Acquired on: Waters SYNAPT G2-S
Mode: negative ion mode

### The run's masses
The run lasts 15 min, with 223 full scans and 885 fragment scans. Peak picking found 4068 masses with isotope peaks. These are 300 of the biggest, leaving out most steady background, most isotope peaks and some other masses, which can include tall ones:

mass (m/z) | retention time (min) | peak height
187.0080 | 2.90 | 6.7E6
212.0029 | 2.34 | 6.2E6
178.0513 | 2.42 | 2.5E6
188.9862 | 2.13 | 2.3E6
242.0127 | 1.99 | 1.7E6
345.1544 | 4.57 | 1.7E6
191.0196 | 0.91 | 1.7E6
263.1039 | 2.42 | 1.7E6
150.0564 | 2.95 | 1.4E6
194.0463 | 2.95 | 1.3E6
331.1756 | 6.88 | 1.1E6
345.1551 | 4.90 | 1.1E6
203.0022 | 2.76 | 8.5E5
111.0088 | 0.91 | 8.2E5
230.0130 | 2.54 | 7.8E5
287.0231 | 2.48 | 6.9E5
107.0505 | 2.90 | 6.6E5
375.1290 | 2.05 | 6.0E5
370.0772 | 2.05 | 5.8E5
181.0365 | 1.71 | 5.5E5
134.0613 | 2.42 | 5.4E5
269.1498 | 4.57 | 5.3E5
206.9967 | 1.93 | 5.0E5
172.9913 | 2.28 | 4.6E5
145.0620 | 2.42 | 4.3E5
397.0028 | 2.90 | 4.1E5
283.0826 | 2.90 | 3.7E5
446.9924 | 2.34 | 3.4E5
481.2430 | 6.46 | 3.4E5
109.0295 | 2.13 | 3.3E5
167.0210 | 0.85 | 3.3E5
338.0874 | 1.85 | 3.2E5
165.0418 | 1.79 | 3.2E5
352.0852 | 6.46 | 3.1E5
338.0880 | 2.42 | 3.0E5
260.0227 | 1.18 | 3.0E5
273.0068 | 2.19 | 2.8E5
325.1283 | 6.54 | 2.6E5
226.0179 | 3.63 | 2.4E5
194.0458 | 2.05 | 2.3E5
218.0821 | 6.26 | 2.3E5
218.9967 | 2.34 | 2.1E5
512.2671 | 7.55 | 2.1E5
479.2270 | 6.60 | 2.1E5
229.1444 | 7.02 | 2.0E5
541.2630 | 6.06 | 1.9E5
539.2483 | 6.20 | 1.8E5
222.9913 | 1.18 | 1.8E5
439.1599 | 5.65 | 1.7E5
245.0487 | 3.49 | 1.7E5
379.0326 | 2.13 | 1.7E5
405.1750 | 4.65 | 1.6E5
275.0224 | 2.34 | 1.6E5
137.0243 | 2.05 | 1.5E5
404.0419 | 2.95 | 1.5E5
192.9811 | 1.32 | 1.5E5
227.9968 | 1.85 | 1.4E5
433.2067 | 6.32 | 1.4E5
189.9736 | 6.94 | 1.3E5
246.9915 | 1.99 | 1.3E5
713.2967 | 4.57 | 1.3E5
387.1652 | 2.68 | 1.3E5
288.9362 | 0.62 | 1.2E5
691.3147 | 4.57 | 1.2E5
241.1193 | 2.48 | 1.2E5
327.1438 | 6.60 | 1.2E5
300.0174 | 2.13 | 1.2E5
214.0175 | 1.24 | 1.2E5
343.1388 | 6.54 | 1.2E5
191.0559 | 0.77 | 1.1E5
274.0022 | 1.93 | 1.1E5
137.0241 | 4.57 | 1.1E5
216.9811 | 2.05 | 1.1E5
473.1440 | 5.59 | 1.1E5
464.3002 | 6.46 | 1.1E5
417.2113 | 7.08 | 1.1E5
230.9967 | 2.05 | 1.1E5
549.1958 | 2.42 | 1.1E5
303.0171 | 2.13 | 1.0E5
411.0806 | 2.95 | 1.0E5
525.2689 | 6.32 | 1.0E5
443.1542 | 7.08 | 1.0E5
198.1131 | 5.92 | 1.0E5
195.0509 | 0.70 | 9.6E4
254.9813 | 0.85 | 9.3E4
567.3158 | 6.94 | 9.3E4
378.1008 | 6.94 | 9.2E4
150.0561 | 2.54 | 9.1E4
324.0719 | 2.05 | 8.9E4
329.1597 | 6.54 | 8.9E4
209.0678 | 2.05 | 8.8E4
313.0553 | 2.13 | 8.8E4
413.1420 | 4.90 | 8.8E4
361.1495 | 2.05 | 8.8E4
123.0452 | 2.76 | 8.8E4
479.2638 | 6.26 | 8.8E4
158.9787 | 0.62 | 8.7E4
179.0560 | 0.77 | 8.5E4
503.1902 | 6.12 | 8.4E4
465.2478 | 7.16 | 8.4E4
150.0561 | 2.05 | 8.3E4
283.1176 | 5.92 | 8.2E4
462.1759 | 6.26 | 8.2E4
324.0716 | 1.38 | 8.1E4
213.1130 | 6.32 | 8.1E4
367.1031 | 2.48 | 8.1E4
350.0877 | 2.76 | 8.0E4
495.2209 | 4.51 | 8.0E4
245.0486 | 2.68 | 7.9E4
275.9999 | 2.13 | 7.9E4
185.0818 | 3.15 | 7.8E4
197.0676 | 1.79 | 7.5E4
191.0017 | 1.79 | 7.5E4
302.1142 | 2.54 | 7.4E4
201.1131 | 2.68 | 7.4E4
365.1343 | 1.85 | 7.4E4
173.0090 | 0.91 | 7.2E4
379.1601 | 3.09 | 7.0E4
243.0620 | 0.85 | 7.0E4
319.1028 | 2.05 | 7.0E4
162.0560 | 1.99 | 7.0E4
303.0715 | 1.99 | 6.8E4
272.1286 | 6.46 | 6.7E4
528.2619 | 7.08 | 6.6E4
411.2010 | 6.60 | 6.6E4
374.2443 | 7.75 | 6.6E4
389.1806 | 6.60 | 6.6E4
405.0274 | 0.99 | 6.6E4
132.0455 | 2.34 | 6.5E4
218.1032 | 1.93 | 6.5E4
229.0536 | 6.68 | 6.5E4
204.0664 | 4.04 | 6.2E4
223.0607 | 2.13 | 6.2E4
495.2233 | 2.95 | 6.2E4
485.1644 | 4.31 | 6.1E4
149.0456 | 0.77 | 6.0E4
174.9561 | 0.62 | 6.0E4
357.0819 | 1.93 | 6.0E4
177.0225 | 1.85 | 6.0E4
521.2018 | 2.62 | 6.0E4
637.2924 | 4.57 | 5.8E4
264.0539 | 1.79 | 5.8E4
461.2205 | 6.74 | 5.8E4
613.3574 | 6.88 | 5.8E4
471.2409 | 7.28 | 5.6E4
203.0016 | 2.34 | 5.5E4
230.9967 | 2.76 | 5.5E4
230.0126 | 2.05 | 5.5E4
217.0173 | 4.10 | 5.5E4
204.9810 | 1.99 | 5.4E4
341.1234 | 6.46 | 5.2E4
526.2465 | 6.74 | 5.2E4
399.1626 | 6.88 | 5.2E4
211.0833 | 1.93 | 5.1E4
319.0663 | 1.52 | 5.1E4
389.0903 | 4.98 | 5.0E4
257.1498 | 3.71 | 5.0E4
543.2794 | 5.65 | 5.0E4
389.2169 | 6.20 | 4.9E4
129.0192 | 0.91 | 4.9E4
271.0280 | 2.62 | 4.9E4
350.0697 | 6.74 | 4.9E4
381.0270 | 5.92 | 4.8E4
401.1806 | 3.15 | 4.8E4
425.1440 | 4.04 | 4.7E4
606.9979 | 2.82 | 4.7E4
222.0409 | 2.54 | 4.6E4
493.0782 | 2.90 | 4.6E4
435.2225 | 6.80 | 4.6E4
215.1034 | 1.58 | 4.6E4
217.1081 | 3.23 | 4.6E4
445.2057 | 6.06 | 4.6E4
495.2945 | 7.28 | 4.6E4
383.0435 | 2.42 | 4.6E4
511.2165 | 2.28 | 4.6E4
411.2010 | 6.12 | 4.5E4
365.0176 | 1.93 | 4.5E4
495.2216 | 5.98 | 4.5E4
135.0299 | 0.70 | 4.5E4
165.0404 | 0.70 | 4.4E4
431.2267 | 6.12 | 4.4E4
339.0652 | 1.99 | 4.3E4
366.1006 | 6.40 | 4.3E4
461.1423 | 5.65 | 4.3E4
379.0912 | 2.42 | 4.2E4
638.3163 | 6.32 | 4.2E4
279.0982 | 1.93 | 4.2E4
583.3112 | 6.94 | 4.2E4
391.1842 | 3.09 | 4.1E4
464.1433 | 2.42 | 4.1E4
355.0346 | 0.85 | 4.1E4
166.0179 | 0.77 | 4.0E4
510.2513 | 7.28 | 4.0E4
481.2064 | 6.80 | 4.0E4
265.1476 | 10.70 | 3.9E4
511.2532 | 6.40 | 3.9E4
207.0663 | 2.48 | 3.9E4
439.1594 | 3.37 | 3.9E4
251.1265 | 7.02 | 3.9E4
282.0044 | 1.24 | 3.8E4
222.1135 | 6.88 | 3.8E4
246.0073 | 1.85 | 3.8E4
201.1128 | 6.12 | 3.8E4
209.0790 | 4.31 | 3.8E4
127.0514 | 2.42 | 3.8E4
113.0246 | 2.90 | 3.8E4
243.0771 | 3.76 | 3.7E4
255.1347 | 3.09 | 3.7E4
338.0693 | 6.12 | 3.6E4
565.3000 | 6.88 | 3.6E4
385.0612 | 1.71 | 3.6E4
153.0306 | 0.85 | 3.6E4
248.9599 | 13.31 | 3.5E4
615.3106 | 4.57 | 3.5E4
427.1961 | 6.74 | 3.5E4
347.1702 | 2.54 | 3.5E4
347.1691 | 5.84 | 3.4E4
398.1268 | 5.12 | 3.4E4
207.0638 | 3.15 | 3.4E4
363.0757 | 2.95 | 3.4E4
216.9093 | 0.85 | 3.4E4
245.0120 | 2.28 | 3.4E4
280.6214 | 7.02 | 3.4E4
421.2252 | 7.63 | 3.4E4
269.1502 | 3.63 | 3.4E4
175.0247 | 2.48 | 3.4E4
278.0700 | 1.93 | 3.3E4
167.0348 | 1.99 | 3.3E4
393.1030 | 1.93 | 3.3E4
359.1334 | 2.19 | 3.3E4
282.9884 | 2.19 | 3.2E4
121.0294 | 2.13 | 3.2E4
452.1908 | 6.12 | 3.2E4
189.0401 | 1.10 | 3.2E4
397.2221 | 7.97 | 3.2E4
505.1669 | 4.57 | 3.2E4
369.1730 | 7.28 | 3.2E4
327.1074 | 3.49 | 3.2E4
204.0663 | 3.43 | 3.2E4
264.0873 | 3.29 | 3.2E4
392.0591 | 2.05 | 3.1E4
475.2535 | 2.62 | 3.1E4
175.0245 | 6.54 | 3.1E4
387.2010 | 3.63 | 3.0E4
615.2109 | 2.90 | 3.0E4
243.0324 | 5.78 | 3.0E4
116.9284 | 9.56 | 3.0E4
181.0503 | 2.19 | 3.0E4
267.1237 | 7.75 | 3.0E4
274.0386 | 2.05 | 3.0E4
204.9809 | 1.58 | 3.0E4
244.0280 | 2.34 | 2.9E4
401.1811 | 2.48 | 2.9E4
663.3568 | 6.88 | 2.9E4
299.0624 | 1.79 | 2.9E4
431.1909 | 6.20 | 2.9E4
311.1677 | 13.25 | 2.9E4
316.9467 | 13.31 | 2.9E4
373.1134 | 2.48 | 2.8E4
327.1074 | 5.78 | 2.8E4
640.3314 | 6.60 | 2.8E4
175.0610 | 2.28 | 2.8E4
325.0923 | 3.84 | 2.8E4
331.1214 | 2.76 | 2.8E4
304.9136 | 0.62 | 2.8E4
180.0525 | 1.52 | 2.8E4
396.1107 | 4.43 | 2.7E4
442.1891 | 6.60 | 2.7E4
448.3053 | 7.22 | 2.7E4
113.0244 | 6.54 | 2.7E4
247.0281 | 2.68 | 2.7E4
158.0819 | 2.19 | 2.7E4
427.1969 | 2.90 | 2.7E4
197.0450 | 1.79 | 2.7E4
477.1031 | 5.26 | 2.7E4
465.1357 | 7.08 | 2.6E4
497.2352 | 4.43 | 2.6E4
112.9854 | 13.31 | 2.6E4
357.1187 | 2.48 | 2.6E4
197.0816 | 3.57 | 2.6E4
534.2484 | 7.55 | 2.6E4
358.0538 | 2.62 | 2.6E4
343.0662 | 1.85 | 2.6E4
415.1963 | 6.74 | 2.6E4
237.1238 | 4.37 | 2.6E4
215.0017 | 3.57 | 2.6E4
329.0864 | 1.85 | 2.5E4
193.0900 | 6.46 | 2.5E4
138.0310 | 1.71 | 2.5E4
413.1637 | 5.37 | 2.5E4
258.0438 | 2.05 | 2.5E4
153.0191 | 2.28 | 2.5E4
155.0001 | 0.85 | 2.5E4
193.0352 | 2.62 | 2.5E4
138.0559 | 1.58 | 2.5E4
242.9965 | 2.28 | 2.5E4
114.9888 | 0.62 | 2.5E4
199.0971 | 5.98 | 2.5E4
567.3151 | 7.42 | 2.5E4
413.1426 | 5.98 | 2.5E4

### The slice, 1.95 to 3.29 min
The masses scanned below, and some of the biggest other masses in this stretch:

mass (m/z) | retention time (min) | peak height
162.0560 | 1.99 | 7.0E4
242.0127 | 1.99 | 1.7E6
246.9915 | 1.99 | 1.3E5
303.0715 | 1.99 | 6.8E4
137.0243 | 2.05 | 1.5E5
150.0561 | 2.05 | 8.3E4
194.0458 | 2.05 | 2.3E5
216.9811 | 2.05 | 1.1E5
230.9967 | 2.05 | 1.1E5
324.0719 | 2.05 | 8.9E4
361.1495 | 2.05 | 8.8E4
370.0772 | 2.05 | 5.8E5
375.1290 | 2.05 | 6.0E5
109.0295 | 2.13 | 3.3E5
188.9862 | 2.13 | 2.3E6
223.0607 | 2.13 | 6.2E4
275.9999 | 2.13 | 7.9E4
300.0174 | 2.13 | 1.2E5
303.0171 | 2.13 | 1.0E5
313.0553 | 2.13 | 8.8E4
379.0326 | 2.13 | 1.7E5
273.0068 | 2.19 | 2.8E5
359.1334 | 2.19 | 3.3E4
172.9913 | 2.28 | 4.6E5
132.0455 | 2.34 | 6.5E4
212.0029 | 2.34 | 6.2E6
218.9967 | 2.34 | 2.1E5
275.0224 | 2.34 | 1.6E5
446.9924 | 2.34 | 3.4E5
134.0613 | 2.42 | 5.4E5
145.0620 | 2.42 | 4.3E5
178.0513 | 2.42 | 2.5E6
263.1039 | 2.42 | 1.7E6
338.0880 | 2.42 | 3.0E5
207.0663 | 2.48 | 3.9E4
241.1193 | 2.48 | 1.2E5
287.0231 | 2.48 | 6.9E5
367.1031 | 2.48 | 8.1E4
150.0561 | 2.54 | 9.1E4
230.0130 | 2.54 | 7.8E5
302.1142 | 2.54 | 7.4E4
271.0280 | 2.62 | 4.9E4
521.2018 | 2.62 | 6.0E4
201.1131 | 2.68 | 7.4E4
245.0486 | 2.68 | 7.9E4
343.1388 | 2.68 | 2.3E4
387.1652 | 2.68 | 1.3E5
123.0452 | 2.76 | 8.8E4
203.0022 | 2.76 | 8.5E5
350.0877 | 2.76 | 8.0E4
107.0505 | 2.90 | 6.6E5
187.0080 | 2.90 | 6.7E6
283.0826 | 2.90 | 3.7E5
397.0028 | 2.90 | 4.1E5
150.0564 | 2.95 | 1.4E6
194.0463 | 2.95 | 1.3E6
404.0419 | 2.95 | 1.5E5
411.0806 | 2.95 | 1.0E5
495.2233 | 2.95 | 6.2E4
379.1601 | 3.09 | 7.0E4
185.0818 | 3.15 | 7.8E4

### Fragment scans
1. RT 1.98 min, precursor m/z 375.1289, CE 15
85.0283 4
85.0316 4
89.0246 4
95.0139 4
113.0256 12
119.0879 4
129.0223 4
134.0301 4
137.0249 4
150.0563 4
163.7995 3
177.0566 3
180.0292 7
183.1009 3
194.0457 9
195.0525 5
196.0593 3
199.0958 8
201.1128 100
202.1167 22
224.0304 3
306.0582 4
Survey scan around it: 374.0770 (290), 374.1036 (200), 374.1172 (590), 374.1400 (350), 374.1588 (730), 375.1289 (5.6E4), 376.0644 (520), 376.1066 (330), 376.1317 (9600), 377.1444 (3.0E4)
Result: Tentative composition C16H23O10-. Estimated probability 0.78.
Chance of each structure for C16H24O10 [M-H]-: CCC(C)(C)C(=O)OCCCC(=O)OC(CC(=O)O)(CC(=O)O)C(=O)O, p=0.15; 2-(9-carboxynonanoyloxy)propane-1,2,3-tricarboxylic acid, O=C(O)CCCCCCCCC(=O)OC(CC(=O)O)(CC(=O)O)C(=O)O, p=0.03; something else, p=0.82
Peak formulas, by exact mass: m/z 85.0283 C4H5O2-; m/z 113.0256 C5H5O3-; m/z 119.0879 C9H11-; m/z 137.0249 C7H5O3-; m/z 195.0525 C6H11O7- (loss of C10H12O3); m/z 201.1128 C10H17O4- (loss of C6H6O6)

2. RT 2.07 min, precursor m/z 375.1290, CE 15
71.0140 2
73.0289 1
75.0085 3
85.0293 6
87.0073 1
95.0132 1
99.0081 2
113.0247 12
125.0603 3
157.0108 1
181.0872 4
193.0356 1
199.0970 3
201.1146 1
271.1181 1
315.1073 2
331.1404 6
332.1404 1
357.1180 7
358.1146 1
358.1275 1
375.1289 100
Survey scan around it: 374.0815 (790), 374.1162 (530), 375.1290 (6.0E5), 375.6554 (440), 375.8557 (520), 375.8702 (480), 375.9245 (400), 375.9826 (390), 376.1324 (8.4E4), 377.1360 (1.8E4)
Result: Composition C16H23O10-; not identified further. Estimated probability 1.00.
Peak formulas, by exact mass: m/z 71.0140 C3H3O2-; m/z 73.0289 C3H5O2-; m/z 75.0085 C2H3O3-; m/z 85.0293 C4H5O2-; m/z 95.0132 C5H3O2-; m/z 99.0081 C4H3O3-; m/z 113.0247 C5H5O3-; m/z 125.0603 C7H9O2-; m/z 181.0872 C10H13O3- (loss of C6H10O7); m/z 193.0356 C6H9O7- (loss of C10H14O3); m/z 199.0970 C10H15O4- (loss of C6H8O6); m/z 201.1146 C10H17O4- (loss of C6H6O6); m/z 271.1181 C13H19O6- (loss of C3H4O4); m/z 315.1073 C14H19O8- (loss of C2H4O2); m/z 331.1404 C15H23O8- (loss of CO2); m/z 357.1180 C16H21O9- (loss of H2O); m/z 375.1289 C16H23O10- (precursor)

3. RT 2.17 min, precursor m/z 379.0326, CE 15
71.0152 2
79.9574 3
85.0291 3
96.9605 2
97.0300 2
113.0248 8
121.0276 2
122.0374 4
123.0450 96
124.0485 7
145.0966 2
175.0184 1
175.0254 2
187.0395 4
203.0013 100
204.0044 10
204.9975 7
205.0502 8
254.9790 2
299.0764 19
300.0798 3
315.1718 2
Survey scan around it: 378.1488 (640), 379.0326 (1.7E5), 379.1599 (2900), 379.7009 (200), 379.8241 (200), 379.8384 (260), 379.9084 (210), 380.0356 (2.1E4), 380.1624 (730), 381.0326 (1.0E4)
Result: Ion C13H15O11S-, likely [M-H]- of C13H16O11S; structure open. Estimated probability 0.97. Class: Organooxygen compounds.
Peak formulas, by exact mass: m/z 113.0248 C5H5O3-; m/z 123.0450 C7H7O2-; m/z 187.0395 C11H7O3-; m/z 203.0013 C7H7O5S- (loss of C6H8O6); m/z 205.0502 C11H9O4- (loss of C2H6O7S); m/z 299.0764 C13H15O8- (loss of SO3)

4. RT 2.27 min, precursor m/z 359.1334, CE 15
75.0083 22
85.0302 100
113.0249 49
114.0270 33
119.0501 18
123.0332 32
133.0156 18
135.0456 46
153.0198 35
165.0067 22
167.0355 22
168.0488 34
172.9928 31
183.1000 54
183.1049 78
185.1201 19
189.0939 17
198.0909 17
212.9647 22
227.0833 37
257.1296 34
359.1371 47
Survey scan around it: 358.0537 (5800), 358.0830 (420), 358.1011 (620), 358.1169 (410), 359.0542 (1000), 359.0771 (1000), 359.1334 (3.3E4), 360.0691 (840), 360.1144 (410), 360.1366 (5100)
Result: Tentative composition C16H23O9-.

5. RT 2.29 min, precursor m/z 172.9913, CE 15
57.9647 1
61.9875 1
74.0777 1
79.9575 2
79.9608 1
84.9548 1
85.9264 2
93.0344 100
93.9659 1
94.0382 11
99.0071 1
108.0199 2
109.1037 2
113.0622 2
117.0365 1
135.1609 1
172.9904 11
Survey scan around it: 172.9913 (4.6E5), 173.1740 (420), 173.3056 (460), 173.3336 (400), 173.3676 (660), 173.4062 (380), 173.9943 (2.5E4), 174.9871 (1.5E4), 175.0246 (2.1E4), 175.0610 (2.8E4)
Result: Ion C6H5O4S-, likely [M-H]- of C6H6O4S; structure open. Estimated probability 0.89. Class: Organic sulfuric acids and derivatives. A better scan would help confirm this.
Peak formulas, by exact mass: m/z 93.0344 C6H5O- (loss of SO3); m/z 172.9904 C6H5O4S- (precursor)

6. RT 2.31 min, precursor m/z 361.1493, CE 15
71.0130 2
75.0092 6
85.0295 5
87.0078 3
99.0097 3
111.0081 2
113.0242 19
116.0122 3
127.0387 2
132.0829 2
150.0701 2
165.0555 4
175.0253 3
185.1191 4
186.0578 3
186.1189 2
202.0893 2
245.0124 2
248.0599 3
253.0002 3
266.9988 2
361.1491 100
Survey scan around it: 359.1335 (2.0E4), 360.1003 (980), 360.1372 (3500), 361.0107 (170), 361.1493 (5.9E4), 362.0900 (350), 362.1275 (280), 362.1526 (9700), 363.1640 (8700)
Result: Tentative composition C16H25O9-. Estimated probability 0.79.
Peak formulas, by exact mass: m/z 71.0130 C3H3O2-; m/z 75.0092 C2H3O3-; m/z 85.0295 C4H5O2-; m/z 87.0078 C3H3O3-; m/z 99.0097 C4H3O3-; m/z 111.0081 C5H3O3-; m/z 113.0242 C5H5O3-; m/z 165.0555 C9H9O3- (loss of C7H16O6); m/z 175.0253 C6H7O6- (loss of C10H18O3); m/z 185.1191 C10H17O3- (loss of C6H8O6); m/z 361.1491 C16H25O9- (precursor)

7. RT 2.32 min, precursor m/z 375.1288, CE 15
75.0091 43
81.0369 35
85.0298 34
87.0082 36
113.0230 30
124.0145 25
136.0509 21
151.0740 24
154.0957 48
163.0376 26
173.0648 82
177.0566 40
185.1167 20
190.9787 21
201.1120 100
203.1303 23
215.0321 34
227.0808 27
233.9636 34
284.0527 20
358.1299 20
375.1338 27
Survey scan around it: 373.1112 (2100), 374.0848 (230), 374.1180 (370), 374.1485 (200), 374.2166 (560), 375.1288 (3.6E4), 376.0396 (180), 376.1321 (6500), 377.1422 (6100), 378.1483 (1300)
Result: Tentative composition C16H23O10-. A better scan would help confirm this.

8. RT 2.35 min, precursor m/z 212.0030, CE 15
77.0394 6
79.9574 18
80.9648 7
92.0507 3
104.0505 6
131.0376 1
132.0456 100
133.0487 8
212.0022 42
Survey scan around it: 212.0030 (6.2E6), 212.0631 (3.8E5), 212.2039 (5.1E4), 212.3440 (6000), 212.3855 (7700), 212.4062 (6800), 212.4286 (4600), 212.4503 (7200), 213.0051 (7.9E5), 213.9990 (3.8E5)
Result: C8H7NO4S, seen as [M-H]-. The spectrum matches Indoxyl sulfate, O=S(=O)(O)Oc1c[nH]c2ccccc12 (MSI level 2). No standard was run, so an isomer is possible.
Peak formulas, by exact mass: m/z 77.0394 C6H5- (loss of C2HNO4S); m/z 80.9648 HO3S- (loss of C8H5NO); m/z 104.0505 C7H6N- (loss of CO4S); m/z 132.0456 C8H6NO- (loss of SO3); m/z 212.0022 C8H6NO4S- (precursor)

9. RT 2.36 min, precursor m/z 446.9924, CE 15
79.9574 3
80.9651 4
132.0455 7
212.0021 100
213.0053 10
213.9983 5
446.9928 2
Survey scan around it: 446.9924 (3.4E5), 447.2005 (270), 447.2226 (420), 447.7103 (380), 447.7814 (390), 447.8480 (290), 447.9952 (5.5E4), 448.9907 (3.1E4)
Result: Appears at about the same time as scan 8, and together they fit one molecule, C8H7NO4S, as [M-H]- there and [2M+Na-2H]- here. Going by this scan only: Tentative formulas, best first: C13H11N4O10S2- 0.10.

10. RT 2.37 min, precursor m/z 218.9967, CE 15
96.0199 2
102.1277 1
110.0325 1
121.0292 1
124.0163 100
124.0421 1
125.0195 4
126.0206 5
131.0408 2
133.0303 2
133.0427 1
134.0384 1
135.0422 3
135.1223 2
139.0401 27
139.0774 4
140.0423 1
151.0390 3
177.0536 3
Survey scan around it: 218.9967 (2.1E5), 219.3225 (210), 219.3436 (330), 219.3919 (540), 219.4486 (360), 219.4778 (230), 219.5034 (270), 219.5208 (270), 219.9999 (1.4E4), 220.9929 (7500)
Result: Elutes with scan 5, and together they fit one molecule, C6H6O4S, as [M-H]- there and [M+HCOO]- here. That would make the ion C7H7O6S-.
Peak formulas, by exact mass: m/z 139.0401 C7H7O3- (loss of SO3)

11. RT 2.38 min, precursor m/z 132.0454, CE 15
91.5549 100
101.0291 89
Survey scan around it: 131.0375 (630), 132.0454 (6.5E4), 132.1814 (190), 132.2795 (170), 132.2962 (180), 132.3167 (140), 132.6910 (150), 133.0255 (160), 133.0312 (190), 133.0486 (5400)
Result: Comes out with scan 8, whose fragments include this mass, so it may be a piece broken off in the ion source. From this scan alone: Composition C8H6NO-; not identified further. This ion alone may not settle the call. Some main peaks are unassigned, so the spectrum may be mixed.

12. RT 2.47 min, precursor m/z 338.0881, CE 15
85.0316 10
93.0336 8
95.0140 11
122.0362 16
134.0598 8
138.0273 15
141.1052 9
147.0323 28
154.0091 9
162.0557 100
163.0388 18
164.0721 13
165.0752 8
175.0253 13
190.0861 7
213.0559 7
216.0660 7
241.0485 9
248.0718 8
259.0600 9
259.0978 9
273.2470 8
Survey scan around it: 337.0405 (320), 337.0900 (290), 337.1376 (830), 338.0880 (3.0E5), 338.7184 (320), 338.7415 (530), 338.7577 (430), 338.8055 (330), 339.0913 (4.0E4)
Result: Tentative composition C15H16NO8-. Estimated probability 0.57.
Peak formulas, by exact mass: m/z 93.0336 C6H5O-; m/z 95.0140 C5H3O2-; m/z 162.0557 C9H8NO2- (loss of C6H8O6); m/z 163.0388 C9H7O3- (loss of C6H9NO5); m/z 164.0721 C9H10NO2- (loss of C6H6O6); m/z 175.0253 C6H7O6- (loss of C9H9NO2); m/z 190.0861 C11H12NO2- (loss of C4H4O6); m/z 213.0559 C13H9O3- (loss of C2H7NO5); m/z 216.0660 C12H10NO3- (loss of C3H6O5); m/z 259.0600 C14H11O5- (loss of CH5NO3)

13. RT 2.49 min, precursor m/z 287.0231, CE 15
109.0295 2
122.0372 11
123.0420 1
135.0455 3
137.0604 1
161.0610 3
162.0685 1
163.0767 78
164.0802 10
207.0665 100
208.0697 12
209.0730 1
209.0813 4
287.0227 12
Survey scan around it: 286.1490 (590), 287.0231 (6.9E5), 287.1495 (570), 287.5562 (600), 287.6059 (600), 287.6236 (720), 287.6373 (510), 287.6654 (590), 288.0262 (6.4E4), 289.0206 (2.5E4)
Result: Ion C11H11O7S-, likely [M-H]- of C11H12O7S; structure open. Estimated probability 0.84.
Chance of each structure for C11H12O7S [M-H]-: O=C1CCC(Cc2ccc(O)c(OS(=O)(=O)O)c2)O1, p=0.06; O=C1CCC(Cc2ccc(OS(=O)(=O)O)c(O)c2)O1, p=0.05; something else, p=0.89
Peak formulas, by exact mass: m/z 163.0767 C10H11O2- (loss of CO5S); m/z 207.0665 C11H11O4- (loss of SO3); m/z 287.0227 C11H11O7S- (precursor)

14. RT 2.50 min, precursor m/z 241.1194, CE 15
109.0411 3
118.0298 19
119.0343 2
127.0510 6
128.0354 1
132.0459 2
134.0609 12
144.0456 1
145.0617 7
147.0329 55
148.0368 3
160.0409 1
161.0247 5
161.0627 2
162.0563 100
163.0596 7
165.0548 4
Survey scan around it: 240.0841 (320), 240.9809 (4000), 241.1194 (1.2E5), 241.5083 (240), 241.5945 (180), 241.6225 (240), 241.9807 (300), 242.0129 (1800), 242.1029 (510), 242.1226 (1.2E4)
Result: Ion C11H17N2O4-, likely [M-H]- of C11H18N2O4; structure open. Estimated probability 0.93. Class: Carboxylic acids and derivatives. A better scan would help confirm this.
Chance of each structure for C11H18N2O4 [M-H]-: CCC=CCC(=O)NC(CCC(N)=O)C(=O)O (in silico), p=0.11; something else, p=0.89
Peak formulas, by exact mass: m/z 118.0298 C7H4NO-; m/z 127.0510 C5H7N2O2- (loss of C6H10O2); m/z 134.0609 C8H8NO- (loss of C3H9NO3); m/z 145.0617 C5H9N2O3- (loss of C6H8O); m/z 162.0563 C9H8NO2-; m/z 165.0548 C9H9O3- (loss of C2H8N2O)

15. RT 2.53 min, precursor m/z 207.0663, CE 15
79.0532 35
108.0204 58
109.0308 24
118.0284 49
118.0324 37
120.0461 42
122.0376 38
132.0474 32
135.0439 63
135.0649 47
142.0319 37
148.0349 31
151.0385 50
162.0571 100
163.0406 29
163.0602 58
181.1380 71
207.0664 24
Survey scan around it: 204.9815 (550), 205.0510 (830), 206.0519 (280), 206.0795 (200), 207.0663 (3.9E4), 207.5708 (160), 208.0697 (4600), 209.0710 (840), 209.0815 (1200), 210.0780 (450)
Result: Elutes with scan 13, which has this ion among its fragments, so it may be a piece formed before the scan. From this scan alone: Tentative composition C11H11O4-. May be an in-source fragment. Some main peaks are unassigned, so the spectrum may be mixed.

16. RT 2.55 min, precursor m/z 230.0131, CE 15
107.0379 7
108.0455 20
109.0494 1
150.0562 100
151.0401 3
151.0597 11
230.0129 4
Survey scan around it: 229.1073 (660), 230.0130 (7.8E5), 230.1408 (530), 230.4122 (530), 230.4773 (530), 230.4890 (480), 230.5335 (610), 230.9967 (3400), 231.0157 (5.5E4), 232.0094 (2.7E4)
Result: Tentatively Paracetamol sulfate, CC(=O)Nc1ccc(OS(=O)(=O)O)cc1 (C8H9NO5S, [M-H]-). Estimated probability 0.62.
Chance of each structure for C8H9NO5S [M-H]-: Paracetamol sulfate, CC(=O)Nc1ccc(OS(=O)(=O)O)cc1, p=0.62; something else, p=0.38
Peak formulas, by exact mass: m/z 108.0455 C6H6NO- (loss of C2H2O4S); m/z 150.0562 C8H8NO2- (loss of SO3); m/z 230.0129 C8H8NO5S- (precursor)

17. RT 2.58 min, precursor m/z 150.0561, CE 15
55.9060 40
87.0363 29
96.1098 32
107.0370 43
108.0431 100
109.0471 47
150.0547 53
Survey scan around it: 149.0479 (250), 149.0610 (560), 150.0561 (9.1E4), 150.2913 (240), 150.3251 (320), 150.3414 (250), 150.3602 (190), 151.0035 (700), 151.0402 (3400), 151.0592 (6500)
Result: Elutes with scan 16, whose fragments include this mass, so it may be a piece formed before the scan. From this scan alone: Ion C8H8NO2-, likely [M-H]- of C8H9NO2; structure open. Some main peaks are unassigned, so the spectrum may be mixed.

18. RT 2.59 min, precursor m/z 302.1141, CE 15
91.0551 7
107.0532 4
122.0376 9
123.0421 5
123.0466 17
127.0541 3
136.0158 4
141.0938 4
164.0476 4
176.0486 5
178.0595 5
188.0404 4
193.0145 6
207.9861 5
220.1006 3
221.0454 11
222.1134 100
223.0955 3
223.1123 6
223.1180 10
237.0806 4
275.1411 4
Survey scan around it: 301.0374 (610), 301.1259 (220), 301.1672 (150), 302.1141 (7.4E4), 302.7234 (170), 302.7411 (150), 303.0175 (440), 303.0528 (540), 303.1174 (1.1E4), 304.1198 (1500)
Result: Composition C15H16N3O4-; not identified further. A better scan would help confirm this.

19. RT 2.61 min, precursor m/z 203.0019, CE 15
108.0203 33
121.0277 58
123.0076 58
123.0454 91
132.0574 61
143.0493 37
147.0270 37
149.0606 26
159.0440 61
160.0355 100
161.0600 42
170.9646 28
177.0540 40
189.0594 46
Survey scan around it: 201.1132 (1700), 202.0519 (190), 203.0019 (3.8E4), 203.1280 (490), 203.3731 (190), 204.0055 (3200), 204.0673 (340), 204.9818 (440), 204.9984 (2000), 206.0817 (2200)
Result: Composition C7H7O5S-; not identified further. A better scan would help confirm this. Some main peaks are unassigned, so the spectrum may be mixed.

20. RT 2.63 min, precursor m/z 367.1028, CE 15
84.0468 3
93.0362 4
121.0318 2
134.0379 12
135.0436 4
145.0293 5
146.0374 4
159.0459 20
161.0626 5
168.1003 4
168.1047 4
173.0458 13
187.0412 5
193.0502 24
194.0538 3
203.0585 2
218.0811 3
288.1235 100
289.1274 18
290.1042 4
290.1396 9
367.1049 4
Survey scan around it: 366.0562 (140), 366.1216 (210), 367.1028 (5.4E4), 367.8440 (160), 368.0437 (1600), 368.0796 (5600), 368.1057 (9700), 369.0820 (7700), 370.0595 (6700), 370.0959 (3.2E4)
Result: Composition C17H19O9-; not identified further. A better scan would help confirm this. Some main peaks are unassigned, so the spectrum may be mixed.

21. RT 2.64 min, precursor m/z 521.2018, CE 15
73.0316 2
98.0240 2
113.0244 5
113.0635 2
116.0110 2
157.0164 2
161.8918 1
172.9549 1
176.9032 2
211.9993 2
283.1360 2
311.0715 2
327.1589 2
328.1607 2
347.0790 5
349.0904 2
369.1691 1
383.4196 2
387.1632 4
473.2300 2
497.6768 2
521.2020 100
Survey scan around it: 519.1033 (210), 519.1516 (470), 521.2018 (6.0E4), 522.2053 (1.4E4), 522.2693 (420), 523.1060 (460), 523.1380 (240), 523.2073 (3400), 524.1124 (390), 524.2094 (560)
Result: Tentative composition C26H33O11-. A better scan would help confirm this.

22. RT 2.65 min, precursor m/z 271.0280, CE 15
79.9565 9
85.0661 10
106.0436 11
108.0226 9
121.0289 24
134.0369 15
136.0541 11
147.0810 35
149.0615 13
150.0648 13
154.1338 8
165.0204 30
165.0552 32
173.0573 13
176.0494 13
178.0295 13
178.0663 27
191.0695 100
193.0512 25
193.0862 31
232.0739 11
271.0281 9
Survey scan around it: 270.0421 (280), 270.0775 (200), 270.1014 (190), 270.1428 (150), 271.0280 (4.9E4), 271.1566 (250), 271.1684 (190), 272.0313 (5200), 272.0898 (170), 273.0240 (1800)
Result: Tentative composition C11H11O6S-.

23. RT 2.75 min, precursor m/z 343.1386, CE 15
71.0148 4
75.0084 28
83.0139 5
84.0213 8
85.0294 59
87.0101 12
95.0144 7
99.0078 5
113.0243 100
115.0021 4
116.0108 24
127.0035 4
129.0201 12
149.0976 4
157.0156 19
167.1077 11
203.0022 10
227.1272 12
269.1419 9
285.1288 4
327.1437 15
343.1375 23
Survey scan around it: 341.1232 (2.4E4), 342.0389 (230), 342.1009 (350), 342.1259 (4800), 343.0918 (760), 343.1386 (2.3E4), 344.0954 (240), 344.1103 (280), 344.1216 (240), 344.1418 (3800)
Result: Ion C16H23O8-, likely [M-H]- of C16H24O8; structure open. Estimated probability 0.96.
Peak formulas, by exact mass: m/z 71.0148 C3H3O2-; m/z 75.0084 C2H3O3-; m/z 83.0139 C4H3O2-; m/z 85.0294 C4H5O2-; m/z 87.0101 C3H3O3-; m/z 95.0144 C5H3O2-; m/z 99.0078 C4H3O3-; m/z 113.0243 C5H5O3-; m/z 127.0035 C5H3O4-; m/z 129.0201 C5H5O4-; m/z 157.0156 C6H5O5- (loss of C10H18O3); m/z 167.1077 C10H15O2- (loss of C6H8O6); m/z 227.1272 C12H19O4- (loss of C4H4O4); m/z 269.1419 C14H21O5- (loss of C2H2O3); m/z 343.1375 C16H23O8- (precursor)

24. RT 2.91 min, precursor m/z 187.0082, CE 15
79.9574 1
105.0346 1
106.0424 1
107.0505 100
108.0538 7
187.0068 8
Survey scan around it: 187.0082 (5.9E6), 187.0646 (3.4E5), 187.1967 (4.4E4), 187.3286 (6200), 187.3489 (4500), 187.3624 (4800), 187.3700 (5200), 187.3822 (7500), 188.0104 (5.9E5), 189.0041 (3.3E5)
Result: Tentatively p-Cresol sulfate, Cc1ccc(OS(=O)(=O)O)cc1 (C7H8O4S, [M-H]-). Estimated probability 0.60.
Chance of each structure for C7H8O4S [M-H]-: p-Cresol sulfate, Cc1ccc(OS(=O)(=O)O)cc1, p=0.60; something else, p=0.40
Peak formulas, by exact mass: m/z 107.0505 C7H7O- (loss of SO3); m/z 187.0068 C7H7O4S- (precursor)

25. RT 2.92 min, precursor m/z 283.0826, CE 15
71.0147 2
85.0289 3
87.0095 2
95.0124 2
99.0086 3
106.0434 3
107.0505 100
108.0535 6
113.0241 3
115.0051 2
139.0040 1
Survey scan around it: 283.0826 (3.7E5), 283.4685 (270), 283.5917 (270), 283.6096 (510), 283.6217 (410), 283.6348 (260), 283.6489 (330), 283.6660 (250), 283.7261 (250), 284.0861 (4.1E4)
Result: Tentative: P-cresol glucuronide (C13H16O7, [M-H]-), Cc1ccc(OC2OC(C(=O)O)C(O)C(O)C2O)cc1, or a close isomer. Compound class: Organic oxygen compounds / Organooxygen compounds.
Peak formulas, by exact mass: m/z 71.0147 C3H3O2-; m/z 85.0289 C4H5O2- (loss of C9H10O5); m/z 87.0095 C3H3O3- (loss of C10H12O4); m/z 99.0086 C4H3O3- (loss of C9H12O4); m/z 107.0505 C7H7O- (loss of C6H8O6); m/z 115.0051 C4H3O4- (loss of C9H12O3)

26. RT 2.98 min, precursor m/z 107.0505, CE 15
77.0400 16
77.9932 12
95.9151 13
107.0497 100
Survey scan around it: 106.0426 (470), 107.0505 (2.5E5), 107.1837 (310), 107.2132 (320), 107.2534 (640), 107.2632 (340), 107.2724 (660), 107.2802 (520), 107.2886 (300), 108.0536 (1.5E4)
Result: Appears at about the same time as scan 24, which has this ion among its fragments, so it may be a piece formed before the scan. Going by this scan only: Tentative composition C7H7O-. May be an in-source fragment.

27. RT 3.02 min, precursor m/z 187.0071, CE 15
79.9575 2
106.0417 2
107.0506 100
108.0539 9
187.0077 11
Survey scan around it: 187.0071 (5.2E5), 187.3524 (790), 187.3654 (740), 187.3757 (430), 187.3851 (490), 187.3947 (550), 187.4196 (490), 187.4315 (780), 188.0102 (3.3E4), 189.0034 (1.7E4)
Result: Likely p-Cresol sulfate, Cc1ccc(OS(=O)(=O)O)cc1 (C7H8O4S, [M-H]-). Estimated probability 0.84. Class: Organic sulfuric acids and derivatives.
Chance of each structure for C7H8O4S [M-H]-: p-Cresol sulfate, Cc1ccc(OS(=O)(=O)O)cc1, p=0.84; something else, p=0.16
Peak formulas, by exact mass: m/z 107.0506 C7H7O- (loss of SO3); m/z 187.0077 C7H7O4S- (precursor)

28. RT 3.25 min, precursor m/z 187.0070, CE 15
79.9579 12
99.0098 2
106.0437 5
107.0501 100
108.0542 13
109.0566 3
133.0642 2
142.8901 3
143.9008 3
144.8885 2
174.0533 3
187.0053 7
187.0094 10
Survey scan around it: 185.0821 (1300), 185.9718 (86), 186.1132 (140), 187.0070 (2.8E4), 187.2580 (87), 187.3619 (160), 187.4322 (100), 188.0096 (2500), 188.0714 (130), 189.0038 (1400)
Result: Likely p-Cresol sulfate, Cc1ccc(OS(=O)(=O)O)cc1 (C7H8O4S, [M-H]-). Estimated probability 0.72.
Chance of each structure for C7H8O4S [M-H]-: p-Cresol sulfate, Cc1ccc(OS(=O)(=O)O)cc1, p=0.72; o-cresol sulfate, Cc1ccccc1OS(=O)(=O)O, p=0.05; something else, p=0.23
Peak formulas, by exact mass: m/z 107.0501 C7H7O- (loss of SO3); m/z 187.0053 C7H7O4S- (precursor); m/z 187.0094 C7H7O4S- (precursor)

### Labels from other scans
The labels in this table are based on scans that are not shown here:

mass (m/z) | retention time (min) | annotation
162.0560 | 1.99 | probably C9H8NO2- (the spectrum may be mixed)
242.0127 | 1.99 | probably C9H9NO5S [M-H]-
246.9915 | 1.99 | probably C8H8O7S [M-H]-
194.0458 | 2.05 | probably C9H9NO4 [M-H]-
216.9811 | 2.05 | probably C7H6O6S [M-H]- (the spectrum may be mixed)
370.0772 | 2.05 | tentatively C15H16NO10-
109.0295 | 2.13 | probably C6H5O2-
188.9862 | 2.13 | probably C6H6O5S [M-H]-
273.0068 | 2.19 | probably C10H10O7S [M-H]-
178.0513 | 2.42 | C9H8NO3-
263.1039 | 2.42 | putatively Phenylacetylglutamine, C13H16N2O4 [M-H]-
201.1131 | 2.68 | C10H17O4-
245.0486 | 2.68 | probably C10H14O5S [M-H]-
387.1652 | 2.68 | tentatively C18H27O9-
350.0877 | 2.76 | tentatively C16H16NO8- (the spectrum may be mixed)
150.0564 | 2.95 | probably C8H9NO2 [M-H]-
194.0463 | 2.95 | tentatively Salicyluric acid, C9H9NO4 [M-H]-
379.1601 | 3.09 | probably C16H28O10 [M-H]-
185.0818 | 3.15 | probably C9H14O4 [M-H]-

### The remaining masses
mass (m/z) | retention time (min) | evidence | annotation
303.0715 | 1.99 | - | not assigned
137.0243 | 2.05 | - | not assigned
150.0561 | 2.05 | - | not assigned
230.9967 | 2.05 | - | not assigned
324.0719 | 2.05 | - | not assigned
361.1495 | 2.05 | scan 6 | tentatively C16H25O9-
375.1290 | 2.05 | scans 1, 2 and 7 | tentatively C16H23O10-
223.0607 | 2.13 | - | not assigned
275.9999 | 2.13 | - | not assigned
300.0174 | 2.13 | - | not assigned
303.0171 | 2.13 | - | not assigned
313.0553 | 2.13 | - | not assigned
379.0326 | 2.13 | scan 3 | probably C13H16O11S [M-H]-
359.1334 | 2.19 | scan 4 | tentatively C16H23O9-
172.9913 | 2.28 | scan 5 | probably C6H6O4S [M-H]-
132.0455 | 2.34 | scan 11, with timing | C8H6NO-, probably an in-source fragment of the molecule that gives 212.0029 (putatively Indoxyl sulfate)
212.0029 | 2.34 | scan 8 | putatively Indoxyl sulfate, C8H7NO4S [M-H]-
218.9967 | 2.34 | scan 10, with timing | probably [M+HCOO]- of the molecule that gives 172.9913 (C6H6O4S)
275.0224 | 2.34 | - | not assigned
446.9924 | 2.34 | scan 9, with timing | probably [2M+Na-2H]- of the molecule that gives 212.0029 (putatively Indoxyl sulfate)
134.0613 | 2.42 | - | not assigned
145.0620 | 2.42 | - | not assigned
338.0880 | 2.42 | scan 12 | tentatively C15H16NO8-
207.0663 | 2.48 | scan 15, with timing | C11H11O4-, probably an in-source fragment of the molecule that gives 287.0231 (C11H12O7S)
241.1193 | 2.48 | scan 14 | probably C11H18N2O4 [M-H]-
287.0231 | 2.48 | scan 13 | probably C11H12O7S [M-H]-
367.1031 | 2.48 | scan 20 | probably C17H19O9- (the spectrum may be mixed)
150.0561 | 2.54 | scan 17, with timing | C8H8NO2-, probably an in-source fragment of the molecule that gives 230.0130 (tentatively Paracetamol sulfate)
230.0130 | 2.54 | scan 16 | tentatively Paracetamol sulfate, C8H9NO5S [M-H]-
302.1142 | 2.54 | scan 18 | probably C15H16N3O4-
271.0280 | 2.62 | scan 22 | tentatively C11H11O6S-
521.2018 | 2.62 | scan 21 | tentatively C26H33O11-
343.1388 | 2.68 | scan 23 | probably C16H24O8 [M-H]-
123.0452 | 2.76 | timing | probably an in-source fragment of the molecule that gives 203.0022 (C7H7O5S-)
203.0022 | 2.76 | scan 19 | probably C7H7O5S- (the spectrum may be mixed)
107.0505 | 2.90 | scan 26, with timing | C7H7O-, probably an in-source fragment of the molecule that gives 187.0080 (likely p-Cresol sulfate)
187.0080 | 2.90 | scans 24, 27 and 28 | likely p-Cresol sulfate, C7H8O4S [M-H]-
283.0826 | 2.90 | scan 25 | tentatively P-cresol glucuronide or an isomer, C13H16O7 [M-H]-
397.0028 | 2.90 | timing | probably [2M+Na-2H]- of the molecule that gives 187.0080 (likely p-Cresol sulfate)
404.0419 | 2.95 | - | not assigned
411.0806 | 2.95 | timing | probably [2M+Na-2H]- of the molecule that gives 194.0463 (tentatively Salicyluric acid)
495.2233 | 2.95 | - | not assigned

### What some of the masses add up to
- At 2.28 min, 2 masses probably come from one molecule, C6H6O4S: 172.9913 [M-H]- and 218.9967 [M+HCOO]-.
- At 2.34 min, 3 masses probably come from one molecule, putatively Indoxyl sulfate (C8H7NO4S): 212.0029 [M-H]-, 446.9924 [2M+Na-2H]- and 132.0455 fragment.
- At 2.48 min, 2 masses probably come from one molecule, C11H12O7S: 287.0231 [M-H]- and 207.0663 fragment.
- At 2.54 min, 2 masses probably come from one molecule, tentatively Paracetamol sulfate (C8H9NO5S): 230.0130 [M-H]- and 150.0561 fragment.
- At 2.90 min, 3 masses probably come from one molecule, likely p-Cresol sulfate (C7H8O4S): 187.0080 [M-H]-, 397.0028 [2M+Na-2H]- and 107.0505 fragment.
- At 2.95 min, 2 masses probably come from one molecule, tentatively Salicyluric acid (C9H9NO4): 194.0463 [M-H]- and 411.0806 [2M+Na-2H]-.